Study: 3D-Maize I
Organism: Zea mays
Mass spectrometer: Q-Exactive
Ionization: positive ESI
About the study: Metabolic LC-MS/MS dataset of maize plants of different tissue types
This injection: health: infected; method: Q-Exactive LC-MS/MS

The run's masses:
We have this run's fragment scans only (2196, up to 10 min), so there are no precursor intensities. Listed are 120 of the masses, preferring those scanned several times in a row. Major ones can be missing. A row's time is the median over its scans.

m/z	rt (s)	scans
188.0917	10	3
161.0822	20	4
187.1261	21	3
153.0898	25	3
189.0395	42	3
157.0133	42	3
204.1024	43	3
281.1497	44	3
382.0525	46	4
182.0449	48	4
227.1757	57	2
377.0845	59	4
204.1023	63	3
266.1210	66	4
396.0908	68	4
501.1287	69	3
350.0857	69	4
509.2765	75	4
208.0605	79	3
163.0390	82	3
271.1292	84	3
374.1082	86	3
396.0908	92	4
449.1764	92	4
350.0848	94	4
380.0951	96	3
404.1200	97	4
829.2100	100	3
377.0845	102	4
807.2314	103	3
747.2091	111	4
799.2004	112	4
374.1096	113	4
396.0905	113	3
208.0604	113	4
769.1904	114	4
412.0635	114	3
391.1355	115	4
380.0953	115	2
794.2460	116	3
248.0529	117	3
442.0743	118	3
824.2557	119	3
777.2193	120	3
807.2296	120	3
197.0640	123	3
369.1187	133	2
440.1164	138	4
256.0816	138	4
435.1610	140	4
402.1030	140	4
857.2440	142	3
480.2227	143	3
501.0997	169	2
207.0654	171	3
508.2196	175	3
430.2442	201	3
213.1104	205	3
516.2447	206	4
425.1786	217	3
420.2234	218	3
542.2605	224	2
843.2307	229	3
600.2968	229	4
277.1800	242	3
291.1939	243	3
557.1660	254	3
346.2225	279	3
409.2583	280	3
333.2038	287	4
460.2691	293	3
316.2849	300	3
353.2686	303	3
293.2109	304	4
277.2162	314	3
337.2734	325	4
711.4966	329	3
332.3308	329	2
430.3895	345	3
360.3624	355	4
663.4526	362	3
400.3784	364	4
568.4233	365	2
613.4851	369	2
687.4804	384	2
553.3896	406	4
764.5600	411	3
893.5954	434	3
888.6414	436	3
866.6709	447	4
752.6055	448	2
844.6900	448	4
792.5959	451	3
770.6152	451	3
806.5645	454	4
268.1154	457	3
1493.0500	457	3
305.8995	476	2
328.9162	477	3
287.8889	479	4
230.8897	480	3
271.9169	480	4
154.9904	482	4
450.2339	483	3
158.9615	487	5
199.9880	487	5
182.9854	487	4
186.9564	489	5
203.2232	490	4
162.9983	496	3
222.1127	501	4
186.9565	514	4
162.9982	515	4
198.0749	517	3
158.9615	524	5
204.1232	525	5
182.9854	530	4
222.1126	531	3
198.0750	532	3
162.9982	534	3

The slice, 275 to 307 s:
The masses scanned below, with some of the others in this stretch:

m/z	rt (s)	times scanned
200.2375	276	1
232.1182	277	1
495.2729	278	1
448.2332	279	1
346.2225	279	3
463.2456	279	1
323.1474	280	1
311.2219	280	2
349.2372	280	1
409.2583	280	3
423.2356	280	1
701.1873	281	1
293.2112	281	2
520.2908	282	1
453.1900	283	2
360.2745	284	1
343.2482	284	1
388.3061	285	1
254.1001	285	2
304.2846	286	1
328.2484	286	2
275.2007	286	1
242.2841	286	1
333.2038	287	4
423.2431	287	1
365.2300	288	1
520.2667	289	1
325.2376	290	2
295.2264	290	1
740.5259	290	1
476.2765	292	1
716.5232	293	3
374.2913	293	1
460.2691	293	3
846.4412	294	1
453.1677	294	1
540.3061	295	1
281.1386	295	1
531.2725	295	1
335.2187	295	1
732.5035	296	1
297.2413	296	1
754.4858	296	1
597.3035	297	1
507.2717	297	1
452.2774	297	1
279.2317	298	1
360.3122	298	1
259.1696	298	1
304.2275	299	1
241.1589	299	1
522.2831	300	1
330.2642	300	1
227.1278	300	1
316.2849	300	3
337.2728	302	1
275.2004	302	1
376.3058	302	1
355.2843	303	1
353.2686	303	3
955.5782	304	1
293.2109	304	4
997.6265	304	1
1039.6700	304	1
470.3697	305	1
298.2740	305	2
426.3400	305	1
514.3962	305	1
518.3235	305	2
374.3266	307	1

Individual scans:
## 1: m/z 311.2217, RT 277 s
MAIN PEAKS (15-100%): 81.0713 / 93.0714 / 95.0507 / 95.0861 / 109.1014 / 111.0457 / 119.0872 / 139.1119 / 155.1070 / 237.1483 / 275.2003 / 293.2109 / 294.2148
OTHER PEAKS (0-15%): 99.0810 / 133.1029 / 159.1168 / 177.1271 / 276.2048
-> Ion formula C18H31O4+; adduct and structure open.
Assigned peaks:
  293.2109: C18H29O3+ (loss of H2O)
  275.2003: C18H27O2+ (loss of 2 H2O)
  237.1483: C14H21O3+ (loss of C4H10O)
  177.1271: C12H17O+
  159.1168: C12H15+
  155.1070: C9H15O2+
  139.1119: C9H15O+
  109.1014: C8H13+
  99.0810: C6H11O+
  95.0861: C7H11+

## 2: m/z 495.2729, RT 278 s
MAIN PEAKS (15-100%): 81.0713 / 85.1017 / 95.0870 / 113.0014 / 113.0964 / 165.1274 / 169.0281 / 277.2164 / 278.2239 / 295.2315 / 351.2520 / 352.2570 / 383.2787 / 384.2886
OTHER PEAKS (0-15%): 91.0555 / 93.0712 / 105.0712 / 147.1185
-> Fragments with one fitting formula: 113.0964 C7H13O+, 85.1017 C6H13+.

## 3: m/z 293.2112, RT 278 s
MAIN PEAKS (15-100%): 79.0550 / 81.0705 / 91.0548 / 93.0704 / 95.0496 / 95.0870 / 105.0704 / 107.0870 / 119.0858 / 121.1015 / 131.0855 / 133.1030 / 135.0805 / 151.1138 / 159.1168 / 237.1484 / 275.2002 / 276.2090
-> Level 3: C18H28O3 | [M+H]+ | 8-[3-oxo-2-[(E)-pent-2-enyl]cyclopenten-1-yl]octanoic acid or isomer | CCC=CCC1=C(CCCCCCCC(=O)O)CCC1=O. Compound class: Fatty Acyls.
Assigned peaks:
  276.2090: C18H28O2+•
  275.2002: C18H27O2+ (loss of H2O)
  159.1168: C12H15+
  135.0805: C9H11O+
  131.0855: C10H11+
  121.1015: C9H13+
  119.0858: C9H11+
  105.0704: C8H9+
  95.0496: C6H7O+
  93.0704: C7H9+
  91.0548: C7H7+
  81.0705: C6H9+
  79.0550: C6H7+

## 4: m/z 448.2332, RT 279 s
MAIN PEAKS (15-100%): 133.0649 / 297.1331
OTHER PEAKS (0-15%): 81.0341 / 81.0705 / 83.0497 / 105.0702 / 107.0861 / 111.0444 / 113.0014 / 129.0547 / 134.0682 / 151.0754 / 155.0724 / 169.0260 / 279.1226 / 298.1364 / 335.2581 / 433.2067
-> Likely formula C24H30O7 ([M+NH4]+, ion C24H34NO7+). Class: Benzene and substituted derivatives.
Assigned peaks:
  297.1331: C15H21O6+
  279.1226: C15H19O5+
  151.0754: C9H11O2+
  133.0649: C9H9O+
  81.0341: C5H5O+

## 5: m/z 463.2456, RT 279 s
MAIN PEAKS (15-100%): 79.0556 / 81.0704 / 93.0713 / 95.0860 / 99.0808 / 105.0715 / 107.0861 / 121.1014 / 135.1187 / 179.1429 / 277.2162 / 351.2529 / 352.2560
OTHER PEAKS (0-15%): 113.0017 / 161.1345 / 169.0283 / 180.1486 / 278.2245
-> Fragments with one fitting formula: 121.1014 C9H13+, 107.0861 C8H11+, 99.0808 C6H11O+, 95.0860 C7H11+, 81.0704 C6H9+.

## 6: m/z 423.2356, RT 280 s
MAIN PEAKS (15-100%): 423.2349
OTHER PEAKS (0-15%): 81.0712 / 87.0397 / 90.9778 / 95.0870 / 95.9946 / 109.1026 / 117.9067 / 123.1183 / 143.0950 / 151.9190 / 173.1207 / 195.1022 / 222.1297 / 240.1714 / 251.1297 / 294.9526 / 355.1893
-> Best ion formula, uncertain: C21H36NaO7+.

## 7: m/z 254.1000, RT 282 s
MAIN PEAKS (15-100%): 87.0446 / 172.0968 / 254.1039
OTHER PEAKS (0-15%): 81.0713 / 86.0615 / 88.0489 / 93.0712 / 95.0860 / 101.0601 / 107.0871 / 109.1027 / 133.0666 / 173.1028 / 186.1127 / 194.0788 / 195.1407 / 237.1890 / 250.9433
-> Likely formula C10H17NO5 ([M+Na]+, ion C10H17NNaO5+). Class: Carboxylic acids and derivatives. This ion alone may not settle the call.
Assigned peaks:
  194.0788: C8H13NNaO3+ (loss of C2H4O2)
  186.1127: C9H16NO3+ (loss of CHNaO2)
  172.0968: C8H14NO3+ (loss of C2H3NaO2)
  101.0601: C5H9O2+
  95.0860: C7H11+
  87.0446: C4H7O2+

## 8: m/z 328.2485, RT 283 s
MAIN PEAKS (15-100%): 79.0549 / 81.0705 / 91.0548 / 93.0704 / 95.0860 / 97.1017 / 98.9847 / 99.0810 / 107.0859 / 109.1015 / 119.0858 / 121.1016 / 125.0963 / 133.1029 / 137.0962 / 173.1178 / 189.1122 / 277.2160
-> Likely formula C18H30O4 ([M+NH4]+, ion C18H34NO4+).
Assigned peaks:
  189.1122: C9H17O4+
  173.1178: C9H17O3+
  137.0962: C9H13O+
  125.0963: C8H13O+
  121.1016: C9H13+
  119.0858: C9H11+
  109.1015: C8H13+
  107.0859: C8H11+
  99.0810: C6H11O+
  97.1017: C7H13+
  95.0860: C7H11+
  93.0704: C7H9+
  91.0548: C7H7+
  81.0705: C6H9+
  79.0549: C6H7+

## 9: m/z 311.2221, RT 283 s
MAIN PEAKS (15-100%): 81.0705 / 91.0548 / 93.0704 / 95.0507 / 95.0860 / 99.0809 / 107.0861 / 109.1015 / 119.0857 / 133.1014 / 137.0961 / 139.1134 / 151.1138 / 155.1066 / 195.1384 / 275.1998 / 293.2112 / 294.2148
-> Ion formula C18H31O4+; adduct and structure open.
Assigned peaks:
  293.2112: C18H29O3+ (loss of H2O)
  195.1384: C12H19O2+
  155.1066: C9H15O2+
  137.0961: C9H13O+
  133.1014: C10H13+
  119.0857: C9H11+
  109.1015: C8H13+
  107.0861: C8H11+
  99.0809: C6H11O+
  95.0860: C7H11+
  93.0704: C7H9+
  91.0548: C7H7+
  81.0705: C6H9+

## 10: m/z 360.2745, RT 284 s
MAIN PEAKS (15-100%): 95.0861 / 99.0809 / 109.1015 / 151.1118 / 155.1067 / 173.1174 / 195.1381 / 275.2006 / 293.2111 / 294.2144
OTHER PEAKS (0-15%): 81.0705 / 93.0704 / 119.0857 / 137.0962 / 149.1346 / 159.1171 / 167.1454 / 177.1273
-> Likely formula C19H34O5 ([M+NH4]+, ion C19H38NO5+).
Assigned peaks:
  293.2111: C18H29O3+
  275.2006: C18H27O2+
  195.1381: C12H19O2+
  177.1273: C12H17O+
  173.1174: C9H17O3+
  159.1171: C12H15+
  155.1067: C9H15O2+
  151.1118: C10H15O+
  137.0962: C9H13O+
  119.0857: C9H11+
  109.1015: C8H13+
  99.0809: C6H11O+
  95.0861: C7H11+
  93.0704: C7H9+
  81.0705: C6H9+

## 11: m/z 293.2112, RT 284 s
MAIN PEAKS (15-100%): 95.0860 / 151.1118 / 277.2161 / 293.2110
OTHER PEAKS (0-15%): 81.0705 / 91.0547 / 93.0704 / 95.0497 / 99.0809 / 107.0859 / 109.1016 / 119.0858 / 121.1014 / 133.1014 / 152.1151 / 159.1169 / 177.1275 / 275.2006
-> Appears at about the same time as scan 8, and the two masses fit one molecule, C18H30O4, as [M+NH4]+ there and [M+H-H2O]+ here. So this ion is probably C18H29O3+.
Assigned peaks:
  293.2110: precursor
  275.2006: C18H27O2+ (loss of H2O)
  177.1275: C12H17O+
  159.1169: C12H15+
  151.1118: C10H15O+
  133.1014: C10H13+
  121.1014: C9H13+
  119.0858: C9H11+
  109.1016: C8H13+
  107.0859: C8H11+
  99.0809: C6H11O+
  95.0860: C7H11+
  95.0497: C6H7O+
  93.0704: C7H9+
  91.0547: C7H7+
  81.0705: C6H9+

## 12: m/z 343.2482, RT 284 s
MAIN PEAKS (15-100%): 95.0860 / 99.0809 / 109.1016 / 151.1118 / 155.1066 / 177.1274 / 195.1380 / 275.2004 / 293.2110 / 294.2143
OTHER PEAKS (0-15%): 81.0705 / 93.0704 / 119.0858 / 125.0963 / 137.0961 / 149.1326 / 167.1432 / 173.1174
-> Comes out with scan 10, and together they fit one molecule, C19H34O5, as [M+NH4]+ there and [M+H]+ here. A weak lead: FA 18:2;O3 methyl ester, C19H34O5, [M+H]+.
Assigned peaks:
  293.2110: C18H29O3+
  275.2004: C18H27O2+
  195.1380: C12H19O2+
  177.1274: C12H17O+
  173.1174: C9H17O3+
  167.1432: C11H19O+
  155.1066: C9H15O2+
  151.1118: C10H15O+
  149.1326: C11H17+
  137.0961: C9H13O+
  125.0963: C8H13O+
  119.0858: C9H11+
  109.1016: C8H13+
  99.0809: C6H11O+
  95.0860: C7H11+
  93.0704: C7H9+
  81.0705: C6H9+

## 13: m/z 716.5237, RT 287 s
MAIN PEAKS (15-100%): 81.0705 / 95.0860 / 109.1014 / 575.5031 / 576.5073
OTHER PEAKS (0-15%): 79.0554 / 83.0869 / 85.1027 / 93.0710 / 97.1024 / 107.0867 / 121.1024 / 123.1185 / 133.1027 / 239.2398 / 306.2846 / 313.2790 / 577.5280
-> Fragments are those of a phosphatidylethanolamine. Mass fits PE 34:2, C39H74NO8P, as [M+H]+.
Assigned peaks:
  575.5031: C37H67O4+
  109.1014: C8H13+
  107.0867: C8H11+
  97.1024: C7H13+
  95.0860: C7H11+
  93.0710: C7H9+
  81.0705: C6H9+

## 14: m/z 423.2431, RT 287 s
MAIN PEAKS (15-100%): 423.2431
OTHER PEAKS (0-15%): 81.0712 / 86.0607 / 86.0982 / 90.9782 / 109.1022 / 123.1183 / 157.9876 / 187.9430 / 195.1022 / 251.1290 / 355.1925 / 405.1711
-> Fragments with one fitting formula: 109.1022 C8H13+, 86.0607 C4H8NO+.

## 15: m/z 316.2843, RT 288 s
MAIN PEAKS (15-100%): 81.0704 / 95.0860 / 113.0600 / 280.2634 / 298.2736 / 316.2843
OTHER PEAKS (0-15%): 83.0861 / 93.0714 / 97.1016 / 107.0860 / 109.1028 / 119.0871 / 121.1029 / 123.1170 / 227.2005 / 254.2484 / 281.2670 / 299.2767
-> Ion formula C18H38NO3+; adduct and structure open.
Assigned peaks:
  316.2843: precursor
  298.2736: C18H36NO2+ (loss of H2O)
  280.2634: C18H34NO+ (loss of 2 H2O)
  254.2484: C16H32NO+ (loss of C2H6O2)
  227.2005: C14H27O2+ (loss of C4H11NO)
  123.1170: C9H15+
  113.0600: C6H9O2+
  107.0860: C8H11+
  97.1016: C7H13+
  95.0860: C7H11+
  83.0861: C6H11+
  81.0704: C6H9+

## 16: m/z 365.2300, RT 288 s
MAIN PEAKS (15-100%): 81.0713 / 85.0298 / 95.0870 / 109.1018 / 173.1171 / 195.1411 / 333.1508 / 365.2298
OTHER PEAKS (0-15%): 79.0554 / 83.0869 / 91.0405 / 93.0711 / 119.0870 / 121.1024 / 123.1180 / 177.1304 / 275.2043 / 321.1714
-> Comes out with scan 12, and together they fit one molecule, C19H34O5, as [M+H]+ there and [M+Na]+ here. So this ion is probably C19H34NaO5+.

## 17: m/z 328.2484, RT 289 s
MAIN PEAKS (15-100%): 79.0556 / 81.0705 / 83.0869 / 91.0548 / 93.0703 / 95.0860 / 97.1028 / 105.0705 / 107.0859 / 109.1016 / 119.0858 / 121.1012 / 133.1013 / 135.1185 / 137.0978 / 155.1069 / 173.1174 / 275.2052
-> Likely formula C18H30O4 ([M+NH4]+, ion C18H34NO4+).
Assigned peaks:
  173.1174: C9H17O3+
  155.1069: C9H15O2+
  133.1013: C10H13+
  121.1012: C9H13+
  119.0858: C9H11+
  109.1016: C8H13+
  107.0859: C8H11+
  105.0705: C8H9+
  95.0860: C7H11+
  93.0703: C7H9+
  91.0548: C7H7+
  81.0705: C6H9+

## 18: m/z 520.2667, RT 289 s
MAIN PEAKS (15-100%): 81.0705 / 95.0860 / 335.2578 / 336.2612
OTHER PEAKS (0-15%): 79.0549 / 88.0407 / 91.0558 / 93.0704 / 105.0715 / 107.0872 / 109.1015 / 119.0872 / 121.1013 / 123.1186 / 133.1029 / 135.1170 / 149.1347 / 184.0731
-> Ion formula C24H43NO9P+; adduct and structure open. Class: Glycerophospholipids.
Assigned peaks:
  335.2578: C21H35O3+
  184.0731: C5H15NO4P+
  135.1170: C10H15+
  121.1013: C9H13+
  109.1015: C8H13+
  95.0860: C7H11+
  93.0704: C7H9+
  81.0705: C6H9+
  79.0549: C6H7+

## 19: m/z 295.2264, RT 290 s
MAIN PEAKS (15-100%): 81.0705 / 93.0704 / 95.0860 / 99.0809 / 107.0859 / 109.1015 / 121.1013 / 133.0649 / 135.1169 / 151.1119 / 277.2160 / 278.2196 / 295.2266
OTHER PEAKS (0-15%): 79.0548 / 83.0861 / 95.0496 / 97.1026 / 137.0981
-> Likely formula C18H30O3 ([M+H]+, ion C18H31O3+).
Assigned peaks:
  295.2266: precursor
  277.2160: C18H29O2+ (loss of H2O)
  151.1119: C10H15O+
  135.1169: C10H15+
  133.0649: C9H9O+
  121.1013: C9H13+
  109.1015: C8H13+
  107.0859: C8H11+
  99.0809: C6H11O+
  95.0860: C7H11+
  95.0496: C6H7O+
  93.0704: C7H9+
  83.0861: C6H11+
  81.0705: C6H9+
  79.0548: C6H7+

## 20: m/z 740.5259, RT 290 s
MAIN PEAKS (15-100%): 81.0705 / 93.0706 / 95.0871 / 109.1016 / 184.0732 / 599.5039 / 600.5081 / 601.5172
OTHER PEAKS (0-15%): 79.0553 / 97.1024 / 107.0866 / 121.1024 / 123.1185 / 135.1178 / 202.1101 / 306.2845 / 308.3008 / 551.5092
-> Ion formula C41H75NO8P+; adduct and structure open. Class: Glycerophospholipids.
Assigned peaks:
  599.5039: C39H67O4+
  184.0732: C5H15NO4P+
  135.1178: C10H15+
  121.1024: C9H13+
  109.1016: C8H13+
  107.0866: C8H11+
  93.0706: C7H9+
  81.0705: C6H9+
  79.0553: C6H7+

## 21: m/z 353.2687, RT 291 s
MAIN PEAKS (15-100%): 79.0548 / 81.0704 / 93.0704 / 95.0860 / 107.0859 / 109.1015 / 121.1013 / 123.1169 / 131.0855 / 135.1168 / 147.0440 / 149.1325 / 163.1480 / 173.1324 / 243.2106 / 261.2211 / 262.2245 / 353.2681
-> Ion formula C21H37O4+; adduct and structure open. Class: Fatty Acyls.
Assigned peaks:
  353.2681: precursor
  261.2211: C18H29O+ (loss of C3H8O3)
  243.2106: C18H27+
  173.1324: C13H17+
  163.1480: C12H19+
  149.1325: C11H17+
  147.0440: C9H7O2+
  135.1168: C10H15+
  131.0855: C10H11+
  123.1169: C9H15+
  121.1013: C9H13+
  109.1015: C8H13+
  107.0859: C8H11+
  95.0860: C7H11+
  93.0704: C7H9+
  81.0704: C6H9+
  79.0548: C6H7+

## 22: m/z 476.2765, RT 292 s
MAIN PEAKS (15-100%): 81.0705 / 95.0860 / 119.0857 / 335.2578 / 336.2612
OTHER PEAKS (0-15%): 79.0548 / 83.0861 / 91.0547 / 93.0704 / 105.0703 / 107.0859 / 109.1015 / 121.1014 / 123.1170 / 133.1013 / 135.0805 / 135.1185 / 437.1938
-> [M+H]+ of LPE 18:3, C23H42NO7P (rule-based lipid annotation). Double-bond position and branching are not determined.
Assigned peaks:
  335.2578: C21H35O3+
  135.0805: C9H11O+
  121.1014: C9H13+
  119.0857: C9H11+
  109.1015: C8H13+
  107.0859: C8H11+
  95.0860: C7H11+
  93.0704: C7H9+
  81.0705: C6H9+
  79.0548: C6H7+

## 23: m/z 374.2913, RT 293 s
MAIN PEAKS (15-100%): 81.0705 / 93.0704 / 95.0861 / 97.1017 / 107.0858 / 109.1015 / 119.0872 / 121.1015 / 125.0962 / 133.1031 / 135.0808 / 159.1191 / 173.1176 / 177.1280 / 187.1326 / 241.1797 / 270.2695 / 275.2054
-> Ion formula C20H40NO5+; adduct and structure open.
Assigned peaks:
  241.1797: C14H25O3+
  187.1326: C10H19O3+
  177.1280: C12H17O+
  173.1176: C9H17O3+
  135.0808: C9H11O+
  125.0962: C8H13O+
  121.1015: C9H13+
  109.1015: C8H13+
  107.0858: C8H11+
  97.1017: C7H13+
  95.0861: C7H11+
  93.0704: C7H9+
  81.0705: C6H9+

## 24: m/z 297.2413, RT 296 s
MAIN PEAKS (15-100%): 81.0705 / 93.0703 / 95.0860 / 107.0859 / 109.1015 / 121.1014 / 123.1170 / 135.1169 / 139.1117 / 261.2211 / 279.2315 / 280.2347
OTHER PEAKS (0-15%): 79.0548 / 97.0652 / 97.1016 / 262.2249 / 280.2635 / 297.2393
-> Ion formula C18H33O3+; adduct and structure open.
Assigned peaks:
  279.2315: C18H31O2+ (loss of H2O)
  261.2211: C18H29O+ (loss of 2 H2O)
  139.1117: C9H15O+
  135.1169: C10H15+
  123.1170: C9H15+
  121.1014: C9H13+
  109.1015: C8H13+
  107.0859: C8H11+
  97.1016: C7H13+
  97.0652: C6H9O+
  95.0860: C7H11+
  93.0703: C7H9+
  81.0705: C6H9+
  79.0548: C6H7+

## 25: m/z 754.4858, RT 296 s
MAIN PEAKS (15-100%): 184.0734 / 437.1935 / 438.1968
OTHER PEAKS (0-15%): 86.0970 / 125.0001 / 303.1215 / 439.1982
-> Fragments with one fitting formula: 86.0970 C5H12N+. Tentative formulas, best first: C37H73NO12P+, score 0.34.

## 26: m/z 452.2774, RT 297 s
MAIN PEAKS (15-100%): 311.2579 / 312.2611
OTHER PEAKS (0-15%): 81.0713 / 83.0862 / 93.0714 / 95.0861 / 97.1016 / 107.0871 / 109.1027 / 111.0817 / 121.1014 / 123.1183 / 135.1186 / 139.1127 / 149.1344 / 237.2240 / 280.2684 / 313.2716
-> Lipid: LPE 16:1 (C21H42NO7P, [M+H]+).
Assigned peaks:
  311.2579: C19H35O3+
  121.1014: C9H13+
  97.1016: C7H13+
  95.0861: C7H11+
  83.0862: C6H11+

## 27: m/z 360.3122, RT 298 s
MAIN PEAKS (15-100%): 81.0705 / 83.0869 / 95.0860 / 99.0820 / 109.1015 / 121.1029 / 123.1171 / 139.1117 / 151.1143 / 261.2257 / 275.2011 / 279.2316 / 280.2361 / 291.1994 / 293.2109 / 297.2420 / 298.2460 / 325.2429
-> Best ion formula, uncertain: C20H42NO4+.
Assigned peaks:
  297.2420: C18H33O3+
  279.2316: C18H31O2+
  139.1117: C9H15O+
  123.1171: C9H15+
  109.1015: C8H13+
  95.0860: C7H11+
  81.0705: C6H9+

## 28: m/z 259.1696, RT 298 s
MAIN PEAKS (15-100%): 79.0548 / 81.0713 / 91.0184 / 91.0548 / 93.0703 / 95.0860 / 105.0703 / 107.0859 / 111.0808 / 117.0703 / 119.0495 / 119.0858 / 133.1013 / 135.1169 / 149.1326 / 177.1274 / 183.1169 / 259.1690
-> Ion formula C17H23O2+; adduct and structure open.
Assigned peaks:
  259.1690: precursor
  183.1169: C14H15+ (loss of C3H8O2)
  177.1274: C12H17O+ (loss of C5H6O)
  149.1326: C11H17+
  135.1169: C10H15+
  133.1013: C10H13+
  119.0858: C9H11+
  119.0495: C8H7O+
  117.0703: C9H9+
  111.0808: C7H11O+
  107.0859: C8H11+
  105.0703: C8H9+
  95.0860: C7H11+
  93.0703: C7H9+
  91.0548: C7H7+
  79.0548: C6H7+

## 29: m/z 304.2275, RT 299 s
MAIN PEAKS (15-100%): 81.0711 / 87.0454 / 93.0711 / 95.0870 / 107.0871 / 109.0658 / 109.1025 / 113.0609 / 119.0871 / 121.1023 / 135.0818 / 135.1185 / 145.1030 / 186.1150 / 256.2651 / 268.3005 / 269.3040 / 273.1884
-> Best ion formula, uncertain: C19H30NO2+.

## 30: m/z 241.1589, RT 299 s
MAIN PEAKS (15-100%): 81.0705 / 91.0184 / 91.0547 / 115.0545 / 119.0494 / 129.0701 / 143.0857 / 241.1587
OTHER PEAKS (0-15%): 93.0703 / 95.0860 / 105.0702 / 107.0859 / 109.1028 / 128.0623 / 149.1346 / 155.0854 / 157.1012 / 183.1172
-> Ion formula C17H21O+; adduct and structure open.
Assigned peaks:
  241.1587: precursor
  183.1172: C14H15+ (loss of C3H6O)
  157.1012: C12H13+ (loss of C5H8O)
  155.0854: C12H11+ (loss of C5H10O)
  143.0857: C11H11+ (loss of C6H10O)
  129.0701: C10H9+
  128.0623: C10H8+•
  119.0494: C8H7O+
  115.0545: C9H7+
  107.0859: C8H11+
  105.0702: C8H9+
  95.0860: C7H11+
  93.0703: C7H9+
  91.0547: C7H7+
  81.0705: C6H9+

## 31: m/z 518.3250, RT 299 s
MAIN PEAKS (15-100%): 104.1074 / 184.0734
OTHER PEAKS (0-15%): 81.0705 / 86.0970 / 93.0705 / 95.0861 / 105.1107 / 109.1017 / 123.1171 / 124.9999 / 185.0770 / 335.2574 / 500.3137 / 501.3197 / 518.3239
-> LPC 18:3, C26H48NO7P, [M+H]+; lysophosphatidylcholine by its class-specific fragments. Double-bond position and branching are not determined.
Assigned peaks:
  518.3239: precursor
  500.3137: C26H47NO6P+ (loss of H2O)
  184.0734: C5H15NO4P+
  124.9999: C2H6O4P+
  104.1074: C5H14NO+
  86.0970: C5H12N+

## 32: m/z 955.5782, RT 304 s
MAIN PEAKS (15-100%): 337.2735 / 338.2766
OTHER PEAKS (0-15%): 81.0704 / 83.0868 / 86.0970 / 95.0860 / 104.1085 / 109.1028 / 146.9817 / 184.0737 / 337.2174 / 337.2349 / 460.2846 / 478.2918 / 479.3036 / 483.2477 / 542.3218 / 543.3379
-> Best ion formula, uncertain: C46H89N2O14P2+. Class: Glycerophospholipids.
Assigned peaks:
  337.2735: C21H37O3+
  337.2349: C15H33N2O6+
  184.0737: C5H15NO4P+
  95.0860: C7H11+
  81.0704: C6H9+

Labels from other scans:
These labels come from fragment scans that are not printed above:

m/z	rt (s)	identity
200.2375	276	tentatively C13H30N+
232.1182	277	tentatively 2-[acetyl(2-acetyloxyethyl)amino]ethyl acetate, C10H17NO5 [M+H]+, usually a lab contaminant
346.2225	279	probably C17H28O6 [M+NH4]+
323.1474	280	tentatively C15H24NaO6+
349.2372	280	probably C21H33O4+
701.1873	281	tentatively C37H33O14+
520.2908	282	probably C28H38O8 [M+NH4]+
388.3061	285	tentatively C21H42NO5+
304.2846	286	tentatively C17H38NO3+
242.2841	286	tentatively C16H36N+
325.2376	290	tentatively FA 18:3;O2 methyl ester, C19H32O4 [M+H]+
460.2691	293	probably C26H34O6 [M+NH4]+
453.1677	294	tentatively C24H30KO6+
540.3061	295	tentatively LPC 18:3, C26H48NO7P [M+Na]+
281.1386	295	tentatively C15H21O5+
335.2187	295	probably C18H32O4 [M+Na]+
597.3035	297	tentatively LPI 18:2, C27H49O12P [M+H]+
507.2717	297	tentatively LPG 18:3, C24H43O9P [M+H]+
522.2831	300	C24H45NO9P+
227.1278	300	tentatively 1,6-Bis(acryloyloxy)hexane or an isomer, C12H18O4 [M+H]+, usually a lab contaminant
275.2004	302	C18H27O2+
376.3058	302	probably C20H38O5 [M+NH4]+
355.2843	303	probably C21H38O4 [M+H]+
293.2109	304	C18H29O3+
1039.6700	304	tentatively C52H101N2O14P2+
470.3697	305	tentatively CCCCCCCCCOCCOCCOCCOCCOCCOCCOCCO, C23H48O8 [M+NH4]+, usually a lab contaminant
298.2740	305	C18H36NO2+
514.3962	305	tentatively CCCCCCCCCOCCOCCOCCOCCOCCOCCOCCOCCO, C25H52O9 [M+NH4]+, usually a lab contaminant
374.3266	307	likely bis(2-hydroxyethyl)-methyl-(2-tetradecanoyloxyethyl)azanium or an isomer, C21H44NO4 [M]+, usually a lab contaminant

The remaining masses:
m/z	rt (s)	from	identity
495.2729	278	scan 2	unassigned
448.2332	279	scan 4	probably C24H30O7 [M+NH4]+
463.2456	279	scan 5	unassigned
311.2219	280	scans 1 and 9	C18H31O4+
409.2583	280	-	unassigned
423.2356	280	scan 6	tentatively C21H36NaO7+
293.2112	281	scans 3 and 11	tentatively 8-[3-oxo-2-[(E)-pent-2-enyl]cyclopenten-1-yl]octanoic acid or an isomer, C18H28O3 [M+H]+
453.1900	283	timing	probably [M+Na]+ of the molecule that gives 448.2332 (C24H30O7)
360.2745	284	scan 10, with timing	probably [M+NH4]+ of the molecule that gives 343.2482 (tentatively FA 18:2;O3 methyl ester)
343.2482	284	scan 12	tentatively FA 18:2;O3 methyl ester, C19H34O5 [M+H]+
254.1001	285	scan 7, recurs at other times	probably C10H17NO5 [M+Na]+ (perhaps background, or a peak's tail)
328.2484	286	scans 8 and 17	probably C18H30O4 [M+NH4]+
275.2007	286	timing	probably [M+H-H2O]+ of the molecule that gives 293.2112 (C18H28O3)
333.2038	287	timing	probably [M+Na]+ of the molecule that gives 328.2484 (C18H30O4)
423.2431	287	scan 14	unassigned
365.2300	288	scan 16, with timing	probably [M+Na]+ of the molecule that gives 343.2482 (tentatively FA 18:2;O3 methyl ester)
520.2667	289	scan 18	C24H43NO9P+
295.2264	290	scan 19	probably C18H30O3 [M+H]+
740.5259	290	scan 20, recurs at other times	C41H75NO8P+ (perhaps background, or a peak's tail)
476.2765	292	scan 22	LPE 18:3, C23H42NO7P [M+H]+
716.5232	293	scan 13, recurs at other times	PE 34:2, C39H74NO8P [M+H]+ (perhaps background, or a peak's tail)
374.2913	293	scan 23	C20H40NO5+
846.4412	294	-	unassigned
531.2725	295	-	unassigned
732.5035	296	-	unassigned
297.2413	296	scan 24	C18H33O3+
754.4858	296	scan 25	unassigned
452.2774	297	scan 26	LPE 16:1, C21H42NO7P [M+H]+
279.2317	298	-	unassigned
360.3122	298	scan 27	tentatively C20H42NO4+
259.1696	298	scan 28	C17H23O2+
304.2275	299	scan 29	tentatively C19H30NO2+
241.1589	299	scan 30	C17H21O+
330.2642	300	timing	probably [M+NH4]+ of the molecule that gives 335.2187 (C18H32O4)
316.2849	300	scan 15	C18H38NO3+
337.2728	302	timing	probably [M+H-H2O]+ of the molecule that gives 355.2843 (C21H38O4)
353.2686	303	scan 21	C21H37O4+
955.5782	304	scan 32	tentatively C46H89N2O14P2+
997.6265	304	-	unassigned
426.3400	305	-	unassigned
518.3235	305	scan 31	LPC 18:3, C26H48NO7P [M+H]+

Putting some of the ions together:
- At 279 s, 2 masses probably come from one molecule, C24H30O7: 448.2332 [M+NH4]+ and 453.1900 [M+Na]+.
- At 281 s, 2 masses probably come from one molecule, tentatively 8-[3-oxo-2-[(E)-pent-2-enyl]cyclopenten-1-yl]octanoic acid or an isomer (C18H28O3): 293.2112 [M+H]+ and 275.2007 [M+H-H2O]+.
- At 284 s, 3 masses probably come from one molecule, tentatively FA 18:2;O3 methyl ester (C19H34O5): 343.2482 [M+H]+, 365.2300 [M+Na]+ and 360.2745 [M+NH4]+.
- At 286 s, 2 masses probably come from one molecule, C18H30O4: 328.2484 [M+NH4]+ and 333.2038 [M+Na]+.
- At 295 s, 2 masses probably come from one molecule, C18H32O4: 335.2187 [M+Na]+ and 330.2642 [M+NH4]+.
- At 303 s, 2 masses probably come from one molecule, C21H38O4: 355.2843 [M+H]+ and 337.2728 [M+H-H2O]+.